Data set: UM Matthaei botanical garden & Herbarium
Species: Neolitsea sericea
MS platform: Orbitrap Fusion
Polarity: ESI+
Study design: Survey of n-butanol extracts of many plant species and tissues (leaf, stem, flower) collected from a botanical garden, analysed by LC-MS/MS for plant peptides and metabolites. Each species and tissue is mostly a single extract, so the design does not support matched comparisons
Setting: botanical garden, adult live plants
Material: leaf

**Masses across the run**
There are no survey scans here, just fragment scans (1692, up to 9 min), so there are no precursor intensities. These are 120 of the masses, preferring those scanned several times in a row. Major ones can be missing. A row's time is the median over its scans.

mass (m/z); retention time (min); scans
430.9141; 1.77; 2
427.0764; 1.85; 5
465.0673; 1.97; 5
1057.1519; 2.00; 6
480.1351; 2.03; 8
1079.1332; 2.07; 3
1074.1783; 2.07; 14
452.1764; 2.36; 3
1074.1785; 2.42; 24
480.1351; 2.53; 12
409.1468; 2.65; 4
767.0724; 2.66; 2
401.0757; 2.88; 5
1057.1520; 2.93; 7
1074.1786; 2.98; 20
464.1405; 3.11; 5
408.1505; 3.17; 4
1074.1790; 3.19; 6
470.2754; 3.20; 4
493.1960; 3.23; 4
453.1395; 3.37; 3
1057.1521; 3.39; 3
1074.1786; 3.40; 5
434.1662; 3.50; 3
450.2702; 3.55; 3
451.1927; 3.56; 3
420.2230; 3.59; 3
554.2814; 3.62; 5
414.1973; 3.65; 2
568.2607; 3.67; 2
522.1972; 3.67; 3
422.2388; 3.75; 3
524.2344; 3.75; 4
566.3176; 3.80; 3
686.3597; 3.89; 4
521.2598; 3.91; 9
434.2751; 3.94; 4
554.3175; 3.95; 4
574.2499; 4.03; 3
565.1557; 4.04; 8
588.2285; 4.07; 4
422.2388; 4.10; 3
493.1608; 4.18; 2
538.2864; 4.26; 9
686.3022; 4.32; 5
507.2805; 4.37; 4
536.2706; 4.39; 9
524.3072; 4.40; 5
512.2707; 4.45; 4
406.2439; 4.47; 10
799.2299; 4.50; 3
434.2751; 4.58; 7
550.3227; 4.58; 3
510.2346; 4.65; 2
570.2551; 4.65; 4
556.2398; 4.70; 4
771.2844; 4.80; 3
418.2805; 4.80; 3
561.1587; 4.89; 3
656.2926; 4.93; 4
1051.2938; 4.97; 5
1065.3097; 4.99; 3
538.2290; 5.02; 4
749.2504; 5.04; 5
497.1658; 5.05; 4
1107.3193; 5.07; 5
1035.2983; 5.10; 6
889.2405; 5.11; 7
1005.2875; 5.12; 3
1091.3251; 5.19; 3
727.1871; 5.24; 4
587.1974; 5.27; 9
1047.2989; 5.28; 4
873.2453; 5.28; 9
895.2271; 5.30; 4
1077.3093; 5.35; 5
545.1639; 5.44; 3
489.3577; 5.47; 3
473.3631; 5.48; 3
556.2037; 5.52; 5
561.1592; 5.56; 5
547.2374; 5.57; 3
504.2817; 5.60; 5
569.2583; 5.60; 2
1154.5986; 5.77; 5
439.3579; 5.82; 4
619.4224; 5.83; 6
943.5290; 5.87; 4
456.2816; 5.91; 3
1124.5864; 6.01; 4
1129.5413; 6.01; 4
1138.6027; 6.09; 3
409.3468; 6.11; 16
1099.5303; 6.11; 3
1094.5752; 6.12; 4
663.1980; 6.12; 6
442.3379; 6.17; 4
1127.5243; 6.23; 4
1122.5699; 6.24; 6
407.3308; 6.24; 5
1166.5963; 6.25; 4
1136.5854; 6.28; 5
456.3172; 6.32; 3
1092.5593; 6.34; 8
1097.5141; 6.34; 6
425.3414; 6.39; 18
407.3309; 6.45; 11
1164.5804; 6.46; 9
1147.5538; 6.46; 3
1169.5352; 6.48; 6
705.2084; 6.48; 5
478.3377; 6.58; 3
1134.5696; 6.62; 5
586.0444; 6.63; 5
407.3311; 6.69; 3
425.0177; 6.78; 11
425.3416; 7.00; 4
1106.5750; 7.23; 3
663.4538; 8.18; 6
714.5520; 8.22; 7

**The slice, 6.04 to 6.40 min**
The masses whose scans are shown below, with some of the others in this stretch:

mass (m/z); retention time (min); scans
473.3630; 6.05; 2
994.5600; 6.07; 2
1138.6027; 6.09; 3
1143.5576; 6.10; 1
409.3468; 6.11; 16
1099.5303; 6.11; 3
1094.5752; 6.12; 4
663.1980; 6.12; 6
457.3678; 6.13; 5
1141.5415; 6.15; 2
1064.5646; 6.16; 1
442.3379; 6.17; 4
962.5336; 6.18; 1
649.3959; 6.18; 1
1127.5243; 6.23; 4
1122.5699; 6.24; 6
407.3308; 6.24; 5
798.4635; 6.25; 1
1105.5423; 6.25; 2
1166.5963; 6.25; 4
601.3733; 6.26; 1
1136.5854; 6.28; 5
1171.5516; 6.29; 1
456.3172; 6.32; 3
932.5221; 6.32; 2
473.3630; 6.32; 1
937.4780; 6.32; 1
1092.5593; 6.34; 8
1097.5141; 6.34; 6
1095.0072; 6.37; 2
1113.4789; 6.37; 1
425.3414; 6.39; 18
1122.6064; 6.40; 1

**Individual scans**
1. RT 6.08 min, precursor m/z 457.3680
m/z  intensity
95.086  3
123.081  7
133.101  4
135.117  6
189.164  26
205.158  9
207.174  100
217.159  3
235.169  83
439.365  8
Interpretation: Low-mass fragments fit 135.117 C10H15+, 123.081 C8H11O+. Formula candidates: C30H49O3+ 0.90. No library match. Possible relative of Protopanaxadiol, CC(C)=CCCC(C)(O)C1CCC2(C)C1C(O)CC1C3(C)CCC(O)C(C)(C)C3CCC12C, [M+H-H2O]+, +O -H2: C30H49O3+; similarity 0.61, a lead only.

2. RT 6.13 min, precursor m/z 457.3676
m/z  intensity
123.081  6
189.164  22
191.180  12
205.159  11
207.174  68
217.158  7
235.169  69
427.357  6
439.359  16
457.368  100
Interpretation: Composition C30H49O3+; not identified further. Estimated probability 1.00. Class: Prenol lipids.

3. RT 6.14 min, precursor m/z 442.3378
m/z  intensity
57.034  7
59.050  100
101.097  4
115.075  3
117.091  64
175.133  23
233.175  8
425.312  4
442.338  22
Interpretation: [M+NH4]+ of C21H44O8, probably PPG (7), CC(O)COC(C)COC(C)COC(C)COC(C)COC(C)COC(C)CO. Estimated probability 0.86. Class: Organooxygen compounds.
Structure candidates for C21H44O8 [M+NH4]+, most likely first:
  PPG (7), CC(O)COC(C)COC(C)COC(C)COC(C)COC(C)COC(C)CO 0.86
  CC(O)COCC(C)OCC(C)OCC(C)OCC(C)OCC(C)OCC(C)O 0.03
  other 0.11

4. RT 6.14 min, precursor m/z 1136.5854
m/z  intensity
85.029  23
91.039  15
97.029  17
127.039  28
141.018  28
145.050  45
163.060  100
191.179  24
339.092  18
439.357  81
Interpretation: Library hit: CC1(C)CCC2(C(=O)OC3OC(CO)C(O)C(O)C3O)CCC3(C)C(=CCC4C5(C)CCC(OC6OC(C(=O)O)C(OC7OC(CO)C(O)C(O)C7O)C(OC7OC(CO)C(O)C(O)C7O)C6O)C(C)(C)C5CCC43C)C2C1; C54H86O24; [M+NH4]+. Isomers are not excluded. Belongs to Prenol lipids.

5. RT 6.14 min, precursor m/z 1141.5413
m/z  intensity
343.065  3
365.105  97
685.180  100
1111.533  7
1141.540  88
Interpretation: Tentatively CC1(C)CCC2(CO)C(=O)CC3(C)C(=CCC4C5(C)CCC(OC6OC(C(=O)O)C(O)C(OC7OC(CO)C(O)C(O)C7OC7OC(CO)C(O)C(O)C7O)C6OC6OC(CO)C(O)C(O)C6O)C(C)(C)C5CCC43C)C2C1 or a related isomer (C54H86O24, [M+Na]+). Estimated probability 0.52. Class: Organooxygen compounds.
Structure candidates for C54H86O24 [M+Na]+, most likely first:
  CC1(C)CCC2(CO)C(=O)CC3(C)C(=CCC4C5(C)CCC(OC6OC(C(=O)O)C(O)C(OC7OC(CO)C(O)C(O)C7OC7OC(CO)C(O)C(O)C7O)C6OC6OC(CO)C(O)C(O)C6O)C(C)(C)C5CCC43C)C2C1 0.14
  other 0.86

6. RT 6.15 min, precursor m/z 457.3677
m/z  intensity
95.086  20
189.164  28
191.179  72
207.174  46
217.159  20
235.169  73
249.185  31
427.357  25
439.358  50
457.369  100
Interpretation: Likely formula C30H48O3 ([M+H]+, ion C30H49O3+). Estimated probability 0.84.
Structure candidates for C30H48O3 [M+H]+, most likely first:
  Ursolic acid (Malol), CC1CC(C(=O)O)C2CCC3(C)C(=CCC4C5(C)CCC(O)C(C)(C)C5CCC43C)C2C1C 0.06
  Oleanolic Acid (Caryophyllin), CC1(C)CC(C(=O)O)C2CCC3(C)C(=CCC4C5(C)CCC(O)C(C)(C)C5CCC43C)C2C1 0.05
  CC(C)C1=C2C3CCC4C5(C)CCC(O)C(C)(C)C5CCC4(C)C3(C)CCC2(CO)CC1=O 0.04
  CC1(C)CCC23COC2(C1)C1CCC2C4(C)CCC(O)C(C)(C)C4CCC2(C)C1(C)CC3=O 0.03
  other 0.82

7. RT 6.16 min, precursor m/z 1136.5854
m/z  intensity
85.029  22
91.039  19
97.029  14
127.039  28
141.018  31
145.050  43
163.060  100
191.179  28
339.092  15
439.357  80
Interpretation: Tentatively Calendulaglycoside A, CC1(C)CCC2(C(=O)OC3OC(CO)C(O)C(O)C3O)CCC3(C)C(=CCC4C5(C)CCC(OC6OC(C(=O)O)C(O)C(OC7OC(CO)C(O)C(O)C7O)C6OC6OC(CO)C(O)C(O)C6O)C(C)(C)C5CCC43C)C2C1 or a related isomer (C54H86O24, [M+NH4]+). Estimated probability 0.52. Class: Prenol lipids.
Structure candidates for C54H86O24 [M+NH4]+, most likely first:
  Calendulaglycoside A, CC1(C)CCC2(C(=O)OC3OC(CO)C(O)C(O)C3O)CCC3(C)C(=CCC4C5(C)CCC(OC6OC(C(=O)O)C(O)C(OC7OC(CO)C(O)C(O)C7O)C6OC6OC(CO)C(O)C(O)C6O)C(C)(C)C5CCC43C)C2C1 0.14
  CC1(C)CCC2(C(=O)OC3OC(CO)C(O)C(O)C3O)CCC3(C)C(=CCC4C5(C)CCC(OC6OC(C(=O)O)C(OC7OC(CO)C(O)C(O)C7O)C(OC7OC(CO)C(O)C(O)C7O)C6O)C(C)(C)C5CCC43C)C2C1 0.13
  CC1(C)CCC2(CO)C(=O)CC3(C)C(=CCC4C5(C)CCC(OC6OC(C(=O)O)C(O)C(OC7OC(CO)C(O)C(O)C7OC7OC(CO)C(O)C(O)C7O)C6OC6OC(CO)C(O)C(O)C6O)C(C)(C)C5CCC43C)C2C1 0.12
  Sandrosaponin IX, CC1(C)CCC2(C(=O)OC3OC(CO)C(O)C(O)C3O)CCC3(C)C(=CCC4C5(C)CCC(OC6OC(C(=O)O)C(O)C(O)C6OC6OC(CO)C(O)C(O)C6OC6OC(CO)C(O)C(O)C6O)C(C)(C)C5CCC43C)C2C1 0.11
  other 0.50

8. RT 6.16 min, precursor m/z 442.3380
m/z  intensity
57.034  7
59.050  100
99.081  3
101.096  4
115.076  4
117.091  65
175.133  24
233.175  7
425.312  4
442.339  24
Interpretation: [M+NH4]+ of C21H44O8, probably PPG (7), CC(O)COC(C)COC(C)COC(C)COC(C)COC(C)COC(C)CO. Estimated probability 0.86. Class: Organooxygen compounds.
Structure candidates for C21H44O8 [M+NH4]+, most likely first:
  PPG (7), CC(O)COC(C)COC(C)COC(C)COC(C)COC(C)COC(C)CO 0.86
  CC(O)COCC(C)OCC(C)OCC(C)OCC(C)OCC(C)OCC(C)O 0.03
  other 0.11

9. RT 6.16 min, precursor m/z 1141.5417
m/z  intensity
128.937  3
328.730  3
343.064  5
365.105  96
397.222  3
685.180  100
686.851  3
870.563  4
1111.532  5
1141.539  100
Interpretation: Tentatively CC1(C)CCC2(CO)C(=O)CC3(C)C(=CCC4C5(C)CCC(OC6OC(C(=O)O)C(O)C(OC7OC(CO)C(O)C(O)C7OC7OC(CO)C(O)C(O)C7O)C6OC6OC(CO)C(O)C(O)C6O)C(C)(C)C5CCC43C)C2C1 or a related isomer (C54H86O24, [M+Na]+). Estimated probability 0.52. Class: Organooxygen compounds.
Structure candidates for C54H86O24 [M+Na]+, most likely first:
  CC1(C)CCC2(CO)C(=O)CC3(C)C(=CCC4C5(C)CCC(OC6OC(C(=O)O)C(O)C(OC7OC(CO)C(O)C(O)C7OC7OC(CO)C(O)C(O)C7O)C6OC6OC(CO)C(O)C(O)C6O)C(C)(C)C5CCC43C)C2C1 0.14
  other 0.86

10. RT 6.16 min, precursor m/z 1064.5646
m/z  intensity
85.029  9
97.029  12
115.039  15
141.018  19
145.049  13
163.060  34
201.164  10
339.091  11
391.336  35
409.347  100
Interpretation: Likely formula C51H82O22 ([M+NH4]+, ion C51H86NO22+). Estimated probability 0.94.

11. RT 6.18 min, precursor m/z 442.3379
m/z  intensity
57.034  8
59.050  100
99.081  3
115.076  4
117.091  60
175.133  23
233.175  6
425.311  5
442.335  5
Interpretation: [M+NH4]+ of C21H44O8, probably PPG (7), CC(O)COC(C)COC(C)COC(C)COC(C)COC(C)COC(C)CO. Estimated probability 0.86. Class: Organooxygen compounds.
Structure candidates for C21H44O8 [M+NH4]+, most likely first:
  PPG (7), CC(O)COC(C)COC(C)COC(C)COC(C)COC(C)COC(C)CO 0.86
  CC(O)COCC(C)OCC(C)OCC(C)OCC(C)OCC(C)OCC(C)O 0.03
  other 0.11

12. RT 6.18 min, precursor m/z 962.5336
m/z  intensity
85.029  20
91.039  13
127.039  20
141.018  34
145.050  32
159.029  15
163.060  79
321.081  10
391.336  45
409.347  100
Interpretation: Likely formula C47H76O19 ([M+NH4]+, ion C47H80NO19+). Estimated probability 0.99.

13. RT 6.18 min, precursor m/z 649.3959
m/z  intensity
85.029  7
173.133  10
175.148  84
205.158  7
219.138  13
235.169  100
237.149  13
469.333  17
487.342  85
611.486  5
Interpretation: Losses from the precursor: C6H10O5 to 487.342, C6H12O6 to 469.333. Ion formula probably C36H57O10+. Estimated probability 0.61.

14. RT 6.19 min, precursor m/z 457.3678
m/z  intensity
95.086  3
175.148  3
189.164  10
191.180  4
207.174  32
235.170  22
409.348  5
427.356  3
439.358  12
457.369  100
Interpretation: Composition C30H49O3+; not identified further. Estimated probability 1.00. Class: Prenol lipids.

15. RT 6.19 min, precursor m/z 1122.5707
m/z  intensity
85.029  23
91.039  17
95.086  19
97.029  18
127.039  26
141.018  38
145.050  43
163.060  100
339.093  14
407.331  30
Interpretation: Likely formula C53H84O24 ([M+NH4]+, ion C53H88NO24+). Estimated probability 0.99. Class: Organooxygen compounds.
Structure candidates for C53H84O24 [M+NH4]+, most likely first:
  Camellidin II, CC1(C)CCC2C(=O)CC3(C)C(=CCC4C5(C)CCC(OC6OC(C(=O)O)C(O)C(OC7OC(CO)C(O)C(O)C7OC7OC(CO)C(O)C(O)C7O)C6OC6OC(CO)C(O)C(O)C6O)C(C)(C)C5CCC43C)C2(O)C1 0.20
  Camellioside a, CC1(C)CCC2(O)C(=O)CC3(C)C(=CCC4C5(C)CCC(OC6OC(C(=O)O)C(O)C(OC7OC(CO)C(O)C(O)C7OC7OC(CO)C(O)C(O)C7O)C6OC6OC(CO)C(O)C(O)C6O)C(C)(C)C5CCC43C)C2C1 0.16
  CC1(C)CCC2C(=O)CC3(C)C(=CCC4C5(C)CCC(OC6OC(C(=O)O)C(O)C(O)C6OC6OC(CO)C(OC7OC(CO)C(O)C(O)C7OC7OC(CO)C(O)C(O)C7O)C(O)C6O)C(C)(C)C5CCC43C)C2(O)C1 0.06
  CC1(C)CCC2C(=O)CC3(C)C(=CCC4C5(C)CCC(OC6OC(C(=O)O)C(OC7OC(CO)C(O)C(O)C7OC7OC(CO)C(O)C(O)C7O)C(O)C6OC6OC(CO)C(O)C(O)C6O)C(C)(C)C5CCC43C)C2(O)C1 0.03
  CC1(C)CC(OC2OCC(O)C(O)C2O)C2(C)CCC3(C)C(=CC(=O)C4C5(C)CCC(OC6OC(C(=O)O)C(O)C(O)C6OC6OC(CO)C(O)C(OC7OC(CO)C(O)C(O)C7O)C6O)C(C)(CO)C5CCC43C)C2C1 0.03
  other 0.52

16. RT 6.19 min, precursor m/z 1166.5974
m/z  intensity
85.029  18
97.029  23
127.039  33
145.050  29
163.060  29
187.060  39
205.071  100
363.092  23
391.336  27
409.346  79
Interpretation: Likely formula C55H88O25 ([M+NH4]+, ion C55H92NO25+). Estimated probability 0.96. Class: Prenol lipids.

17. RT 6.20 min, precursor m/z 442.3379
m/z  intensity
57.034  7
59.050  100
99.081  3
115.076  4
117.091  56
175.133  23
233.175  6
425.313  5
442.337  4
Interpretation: [M+NH4]+ of C21H44O8, probably PPG (7), CC(O)COC(C)COC(C)COC(C)COC(C)COC(C)COC(C)CO. Estimated probability 0.86. Class: Organooxygen compounds.
Structure candidates for C21H44O8 [M+NH4]+, most likely first:
  PPG (7), CC(O)COC(C)COC(C)COC(C)COC(C)COC(C)COC(C)CO 0.86
  CC(O)COCC(C)OCC(C)OCC(C)OCC(C)OCC(C)OCC(C)O 0.03
  other 0.11

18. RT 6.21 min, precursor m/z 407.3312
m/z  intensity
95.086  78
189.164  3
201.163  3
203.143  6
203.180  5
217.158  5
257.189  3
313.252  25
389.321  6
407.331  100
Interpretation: Composition C29H43O+; not identified further. Possibly formed in the source. Estimated probability 0.99.

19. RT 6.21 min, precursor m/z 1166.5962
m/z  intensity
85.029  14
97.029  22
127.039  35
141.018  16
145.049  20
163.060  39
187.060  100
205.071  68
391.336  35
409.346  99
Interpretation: Likely formula C55H88O25 ([M+NH4]+, ion C55H92NO25+). Estimated probability 0.96. Class: Prenol lipids.

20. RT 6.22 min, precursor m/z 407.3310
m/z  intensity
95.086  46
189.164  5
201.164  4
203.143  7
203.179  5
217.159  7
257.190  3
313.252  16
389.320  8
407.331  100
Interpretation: Composition C29H43O+; not identified further. Possibly formed in the source. Estimated probability 0.99.

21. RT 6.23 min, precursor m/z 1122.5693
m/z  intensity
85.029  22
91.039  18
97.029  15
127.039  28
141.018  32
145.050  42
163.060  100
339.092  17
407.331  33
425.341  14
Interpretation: Likely formula C53H84O24 ([M+NH4]+, ion C53H88NO24+). Estimated probability 0.99. Class: Organooxygen compounds.
Structure candidates for C53H84O24 [M+NH4]+, most likely first:
  Camellidin II, CC1(C)CCC2C(=O)CC3(C)C(=CCC4C5(C)CCC(OC6OC(C(=O)O)C(O)C(OC7OC(CO)C(O)C(O)C7OC7OC(CO)C(O)C(O)C7O)C6OC6OC(CO)C(O)C(O)C6O)C(C)(C)C5CCC43C)C2(O)C1 0.20
  Camellioside a, CC1(C)CCC2(O)C(=O)CC3(C)C(=CCC4C5(C)CCC(OC6OC(C(=O)O)C(O)C(OC7OC(CO)C(O)C(O)C7OC7OC(CO)C(O)C(O)C7O)C6OC6OC(CO)C(O)C(O)C6O)C(C)(C)C5CCC43C)C2C1 0.16
  CC1(C)CCC2C(=O)CC3(C)C(=CCC4C5(C)CCC(OC6OC(C(=O)O)C(O)C(O)C6OC6OC(CO)C(OC7OC(CO)C(O)C(O)C7OC7OC(CO)C(O)C(O)C7O)C(O)C6O)C(C)(C)C5CCC43C)C2(O)C1 0.06
  CC1(C)CCC2C(=O)CC3(C)C(=CCC4C5(C)CCC(OC6OC(C(=O)O)C(OC7OC(CO)C(O)C(O)C7OC7OC(CO)C(O)C(O)C7O)C(O)C6OC6OC(CO)C(O)C(O)C6O)C(C)(C)C5CCC43C)C2(O)C1 0.03
  CC1(C)CC(OC2OCC(O)C(O)C2O)C2(C)CCC3(C)C(=CC(=O)C4C5(C)CCC(OC6OC(C(=O)O)C(O)C(O)C6OC6OC(CO)C(O)C(OC7OC(CO)C(O)C(O)C7O)C6O)C(C)(CO)C5CCC43C)C2C1 0.03
  other 0.52

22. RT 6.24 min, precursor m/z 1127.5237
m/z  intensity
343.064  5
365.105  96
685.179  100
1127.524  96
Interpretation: Elutes with scan 15, and together they fit one molecule, C53H84O24, as [M+NH4]+ there and [M+Na]+ here. Tentatively Camellidin II, CC1(C)CCC2C(=O)CC3(C)C(=CCC4C5(C)CCC(OC6OC(C(=O)O)C(O)C(OC7OC(CO)C(O)C(O)C7OC7OC(CO)C(O)C(O)C7O)C6OC6OC(CO)C(O)C(O)C6O)C(C)(C)C5CCC43C)C2(O)C1 or a related isomer (C53H84O24, [M+Na]+). Estimated probability 0.51. Class: Organooxygen compounds.
Structure candidates for C53H84O24 [M+Na]+, most likely first:
  Camellidin II, CC1(C)CCC2C(=O)CC3(C)C(=CCC4C5(C)CCC(OC6OC(C(=O)O)C(O)C(OC7OC(CO)C(O)C(O)C7OC7OC(CO)C(O)C(O)C7O)C6OC6OC(CO)C(O)C(O)C6O)C(C)(C)C5CCC43C)C2(O)C1 0.39
  Camellioside a, CC1(C)CCC2(O)C(=O)CC3(C)C(=CCC4C5(C)CCC(OC6OC(C(=O)O)C(O)C(OC7OC(CO)C(O)C(O)C7OC7OC(CO)C(O)C(O)C7O)C6OC6OC(CO)C(O)C(O)C6O)C(C)(C)C5CCC43C)C2C1 0.16
  CC1(C)CCC2C(=O)CC3(C)C(=CCC4C5(C)CCC(OC6OC(C(=O)O)C(OC7OC(CO)C(O)C(O)C7OC7OC(CO)C(O)C(O)C7O)C(O)C6OC6OC(CO)C(O)C(O)C6O)C(C)(C)C5CCC43C)C2(O)C1 0.07
  CC1(C)CCC2C(=O)CC3(C)C(=CCC4C5(C)CCC(OC6OC(C(=O)O)C(O)C(O)C6OC6OC(CO)C(OC7OC(CO)C(O)C(O)C7OC7OC(CO)C(O)C(O)C7O)C(O)C6O)C(C)(C)C5CCC43C)C2(O)C1 0.06
  other 0.32

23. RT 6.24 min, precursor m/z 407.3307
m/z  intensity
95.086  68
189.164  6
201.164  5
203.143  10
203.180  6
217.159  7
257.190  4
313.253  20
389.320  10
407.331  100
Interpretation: Composition C29H43O+; not identified further. Possibly formed in the source. Estimated probability 0.99.

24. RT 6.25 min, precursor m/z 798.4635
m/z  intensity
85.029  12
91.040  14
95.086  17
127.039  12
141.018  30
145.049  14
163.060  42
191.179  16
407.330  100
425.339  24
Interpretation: Likely formula C41H64O14 ([M+NH4]+, ion C41H68NO14+). Estimated probability 0.98.

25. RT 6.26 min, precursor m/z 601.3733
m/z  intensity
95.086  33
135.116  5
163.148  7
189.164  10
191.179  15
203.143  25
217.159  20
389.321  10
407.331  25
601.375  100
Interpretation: Ion formula probably C35H53O8+. Estimated probability 0.60.
Structure candidates for C35H52O8 [M+H]+, most likely first:
  COC(=O)C(OC1CCC2(C)C(CCC3(C)C2C(=O)C=C2C4CC(C)(C(=O)O)CCC4(C)CCC23C)C1(C)C)C(=O)OC 0.28
  COC(=O)C1(C)C(OC(C)=O)C(OC(C)=O)CC2(C)C1CCC1(C)C2CC=C2C3C(C)C(C)CCC3(C(=O)O)CCC21C 0.10
  other 0.62

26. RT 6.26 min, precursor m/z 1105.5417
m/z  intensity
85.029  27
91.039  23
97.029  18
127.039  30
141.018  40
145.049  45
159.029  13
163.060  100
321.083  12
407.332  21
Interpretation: Elutes with scan 22, and together they fit one molecule, C53H84O24, as [M+Na]+ there and [M+H]+ here. Without that clue: Tentatively Camellioside a, CC1(C)CCC2(O)C(=O)CC3(C)C(=CCC4C5(C)CCC(OC6OC(C(=O)O)C(O)C(OC7OC(CO)C(O)C(O)C7OC7OC(CO)C(O)C(O)C7O)C6OC6OC(CO)C(O)C(O)C6O)C(C)(C)C5CCC43C)C2C1 or a related isomer (C53H84O24, [M+H]+). Estimated probability 0.52.
Structure candidates for C53H84O24 [M+H]+, most likely first:
  Camellioside a, CC1(C)CCC2(O)C(=O)CC3(C)C(=CCC4C5(C)CCC(OC6OC(C(=O)O)C(O)C(OC7OC(CO)C(O)C(O)C7OC7OC(CO)C(O)C(O)C7O)C6OC6OC(CO)C(O)C(O)C6O)C(C)(C)C5CCC43C)C2C1 0.13
  Camellidin II, CC1(C)CCC2C(=O)CC3(C)C(=CCC4C5(C)CCC(OC6OC(C(=O)O)C(O)C(OC7OC(CO)C(O)C(O)C7OC7OC(CO)C(O)C(O)C7O)C6OC6OC(CO)C(O)C(O)C6O)C(C)(C)C5CCC43C)C2(O)C1 0.13
  other 0.74

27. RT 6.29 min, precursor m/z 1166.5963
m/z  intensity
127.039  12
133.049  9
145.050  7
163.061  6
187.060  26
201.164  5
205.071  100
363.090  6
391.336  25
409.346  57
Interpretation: Likely formula C55H88O25 ([M+NH4]+, ion C55H92NO25+). Estimated probability 0.96. Class: Prenol lipids.

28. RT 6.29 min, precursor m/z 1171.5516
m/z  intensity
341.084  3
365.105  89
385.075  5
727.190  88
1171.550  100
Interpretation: Elutes with scan 16, and together they fit one molecule, C55H88O25, as [M+NH4]+ there and [M+Na]+ here. So this ion is probably C55H88NaO25+.

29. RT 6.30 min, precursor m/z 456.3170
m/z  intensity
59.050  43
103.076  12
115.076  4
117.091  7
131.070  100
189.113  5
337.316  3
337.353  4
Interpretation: Likely formula C21H42O9 ([M+NH4]+, ion C21H46NO9+). Estimated probability 0.99. Class: Organooxygen compounds.
Structure candidates for C21H42O9 [M+NH4]+, most likely first:
  CC(O)COC(C)COC(C)COC(C)COC(C)COC(C)COC(C)C(=O)O (in silico) 0.15
  CC(O)COC(C)COC(C)COC(C)COC(C)COC(C)COCCC(=O)O 0.05
  other 0.80

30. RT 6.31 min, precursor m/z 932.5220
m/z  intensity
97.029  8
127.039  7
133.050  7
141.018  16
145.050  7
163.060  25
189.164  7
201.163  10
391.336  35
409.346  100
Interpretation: Likely formula C46H74O18 ([M+NH4]+, ion C46H78NO18+). Estimated probability 0.97. Class: Prenol lipids.

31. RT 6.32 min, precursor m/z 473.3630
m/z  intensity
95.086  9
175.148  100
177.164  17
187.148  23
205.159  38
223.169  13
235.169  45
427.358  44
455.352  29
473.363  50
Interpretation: Composition C30H49O4+; not identified further. Estimated probability 1.00. Class: Prenol lipids.

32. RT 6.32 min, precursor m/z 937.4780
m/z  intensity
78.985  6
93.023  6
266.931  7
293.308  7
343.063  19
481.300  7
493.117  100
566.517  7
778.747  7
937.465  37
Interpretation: Appears at about the same time as scan 30, and together they fit one molecule, C46H74O18, as [M+NH4]+ there and [M+Na]+ here. So this ion is probably C46H74NaO18+.

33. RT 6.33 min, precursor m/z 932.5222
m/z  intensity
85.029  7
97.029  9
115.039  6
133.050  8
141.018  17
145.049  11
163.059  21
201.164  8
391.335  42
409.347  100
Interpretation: Likely formula C46H74O18 ([M+NH4]+, ion C46H78NO18+). Estimated probability 0.98. Class: Prenol lipids.

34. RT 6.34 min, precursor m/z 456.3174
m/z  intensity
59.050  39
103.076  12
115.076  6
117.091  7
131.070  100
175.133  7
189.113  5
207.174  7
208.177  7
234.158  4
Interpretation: Likely formula C21H42O9 ([M+NH4]+, ion C21H46NO9+). Estimated probability 0.99. Class: Organooxygen compounds.
Structure candidates for C21H42O9 [M+NH4]+, most likely first:
  CC(O)COC(C)COC(C)COC(C)COC(C)COC(C)COC(C)C(=O)O (in silico) 0.15
  CC(O)COC(C)COC(C)COC(C)COC(C)COC(C)COCCC(=O)O 0.05
  other 0.80

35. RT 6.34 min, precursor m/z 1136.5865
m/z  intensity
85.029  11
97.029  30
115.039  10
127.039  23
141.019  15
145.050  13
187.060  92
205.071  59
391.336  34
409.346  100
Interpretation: Likely formula C54H86O24 ([M+NH4]+, ion C54H90NO24+). Estimated probability 0.96.

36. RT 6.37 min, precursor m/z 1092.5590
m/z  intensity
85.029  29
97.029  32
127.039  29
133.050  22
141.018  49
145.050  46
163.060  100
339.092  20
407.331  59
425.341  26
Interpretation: Tentatively CC1(C)CCC2(O)C(=O)CC3(C)C(=CCC4C5(C)CCC(OC6OC(C(=O)O)C(O)C(OC7OC(CO)C(O)C(O)C7OC7OCC(O)C(O)C7O)C6OC6OC(CO)C(O)C(O)C6O)C(C)(C)C5CCC43C)C2C1 or a related isomer (C52H82O23, [M+NH4]+). Estimated probability 0.52.
Structure candidates for C52H82O23 [M+NH4]+, most likely first:
  CC1(C)CCC2(O)C(=O)CC3(C)C(=CCC4C5(C)CCC(OC6OC(C(=O)O)C(O)C(OC7OC(CO)C(O)C(O)C7OC7OCC(O)C(O)C7O)C6OC6OC(CO)C(O)C(O)C6O)C(C)(C)C5CCC43C)C2C1 0.21
  CC1(C)CCC2(O)C(=O)CC3(C)C(=CCC4C5(C)CCC(OC6OC(C(=O)O)C(O)C(OC7OC(CO)C(O)C(O)C7O)C6OC6OCC(O)C(O)C6OC6OC(CO)C(O)C(O)C6O)C(C)(C)C5CCC43C)C2C1 0.04
  other 0.75

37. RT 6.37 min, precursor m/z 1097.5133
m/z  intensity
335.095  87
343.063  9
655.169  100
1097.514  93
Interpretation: Elutes with scan 36, and together they fit one molecule, C52H82O23, as [M+NH4]+ there and [M+Na]+ here. Tentatively CC1(C)CCC2(O)C(=O)CC3(C)C(=CCC4C5(C)CCC(OC6OC(C(=O)O)C(O)C(OC7OC(CO)C(O)C(O)C7OC7OCC(O)C(O)C7O)C6OC6OC(CO)C(O)C(O)C6O)C(C)(C)C5CCC43C)C2C1 or a related isomer (C52H82O23, [M+Na]+). Estimated probability 0.52. Class: Organooxygen compounds.

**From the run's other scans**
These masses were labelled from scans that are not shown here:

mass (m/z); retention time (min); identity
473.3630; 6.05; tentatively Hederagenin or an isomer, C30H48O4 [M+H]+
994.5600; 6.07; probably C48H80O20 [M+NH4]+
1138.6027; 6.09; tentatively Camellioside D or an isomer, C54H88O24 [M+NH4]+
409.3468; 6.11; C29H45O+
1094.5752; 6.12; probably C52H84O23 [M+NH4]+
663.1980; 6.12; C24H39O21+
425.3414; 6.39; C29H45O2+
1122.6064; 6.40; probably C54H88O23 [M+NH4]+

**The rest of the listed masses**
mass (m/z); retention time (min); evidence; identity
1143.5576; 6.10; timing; probably [M+Na]+ of the molecule that gives 1138.6027 (tentatively Camellioside D or an isomer)
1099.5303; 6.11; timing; probably [M+Na]+ of the molecule that gives 1094.5752 (C52H84O23)
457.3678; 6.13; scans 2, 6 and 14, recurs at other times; probably C30H48O3 [M+H]+ (perhaps background, or a peak's tail)
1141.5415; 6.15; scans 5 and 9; tentatively CC1(C)CCC2(CO)C(=O)CC3(C)C(=CCC4C5(C)CCC(OC6OC(C(=O)O)C(O)C(OC7OC(CO)C(O)C(O)C7OC7OC(CO)C(O)C(O)C7O)C6OC6OC(CO)C(O)C(O)C6O)C(C)(C)C5CCC43C)C2C1 or an isomer, C54H86O24 [M+Na]+
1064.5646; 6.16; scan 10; probably C51H82O22 [M+NH4]+
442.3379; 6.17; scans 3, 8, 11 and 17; likely PPG (7), C21H44O8 [M+NH4]+, usually a lab contaminant
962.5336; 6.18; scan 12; probably C47H76O19 [M+NH4]+
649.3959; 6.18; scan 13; tentatively C36H57O10+
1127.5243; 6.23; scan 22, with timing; tentatively Camellidin II or an isomer, C53H84O24 [M+Na]+, though it may just be [M+Na]+ of the molecule that gives 1105.5423 (tentatively Camellioside a or an isomer)
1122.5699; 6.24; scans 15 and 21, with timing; probably [M+NH4]+ of the molecule that gives 1105.5423 (tentatively Camellioside a or an isomer)
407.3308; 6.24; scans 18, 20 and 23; C29H43O+
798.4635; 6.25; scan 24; probably C41H64O14 [M+NH4]+
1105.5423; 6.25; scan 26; tentatively Camellioside a or an isomer, C53H84O24 [M+H]+
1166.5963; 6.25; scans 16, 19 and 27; probably C55H88O25 [M+NH4]+
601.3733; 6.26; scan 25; tentatively C35H53O8+
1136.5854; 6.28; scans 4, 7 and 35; putatively CC1(C)CCC2(C(=O)OC3OC(CO)C(O)C(O)C3O)CCC3(C)C(=CCC4C5(C)CCC(OC6OC(C(=O)O)C(OC7OC(CO)C(O)C(O)C7O)C(OC7OC(CO)C(O)C(O)C7O)C6O)C(C)(C)C5CCC43C)C2C1 or an isomer, C54H86O24 [M+NH4]+
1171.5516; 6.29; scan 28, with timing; probably [M+Na]+ of the molecule that gives 1166.5963 (C55H88O25)
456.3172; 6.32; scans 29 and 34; probably C21H42O9 [M+NH4]+
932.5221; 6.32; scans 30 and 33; probably C46H74O18 [M+NH4]+
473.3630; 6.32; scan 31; C30H49O4+
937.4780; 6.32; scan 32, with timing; probably [M+Na]+ of the molecule that gives 932.5221 (C46H74O18)
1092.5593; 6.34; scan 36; tentatively CC1(C)CCC2(O)C(=O)CC3(C)C(=CCC4C5(C)CCC(OC6OC(C(=O)O)C(O)C(OC7OC(CO)C(O)C(O)C7OC7OCC(O)C(O)C7O)C6OC6OC(CO)C(O)C(O)C6O)C(C)(C)C5CCC43C)C2C1 or an isomer, C52H82O23 [M+NH4]+
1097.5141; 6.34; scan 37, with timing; probably [M+Na]+ of the molecule that gives 1092.5593 (C52H82O23)
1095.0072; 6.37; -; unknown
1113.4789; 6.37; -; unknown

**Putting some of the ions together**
- At 6.09 min, 2 masses probably come from one molecule, tentatively Camellioside D or an isomer (C54H88O24): 1138.6027 [M+NH4]+ and 1143.5576 [M+Na]+.
- At 6.12 min, 2 masses probably come from one molecule, C52H84O23: 1094.5752 [M+NH4]+ and 1099.5303 [M+Na]+.
- At 6.25 min, 2 masses probably come from one molecule, tentatively Camellioside a or an isomer (C53H84O24): 1105.5423 [M+H]+ and 1122.5699 [M+NH4]+.
- At 6.25 min, 2 masses probably come from one molecule, C55H88O25: 1166.5963 [M+NH4]+ and 1171.5516 [M+Na]+.
- At 6.32 min, 2 masses probably come from one molecule, C46H74O18: 932.5221 [M+NH4]+ and 937.4780 [M+Na]+.
- At 6.34 min, 2 masses probably come from one molecule, tentatively CC1(C)CCC2(O)C(=O)CC3(C)C(=CCC4C5(C)CCC(OC6OC(C(=O)O)C(O)C(OC7OC(CO)C(O)C(O)C7OC7OCC(O)C(O)C7O)C6OC6OC(CO)C(O)C(O)C6O)C(C)(C)C5CCC43C)C2C1 or an isomer (C52H82O23): 1092.5593 [M+NH4]+ and 1097.5141 [M+Na]+.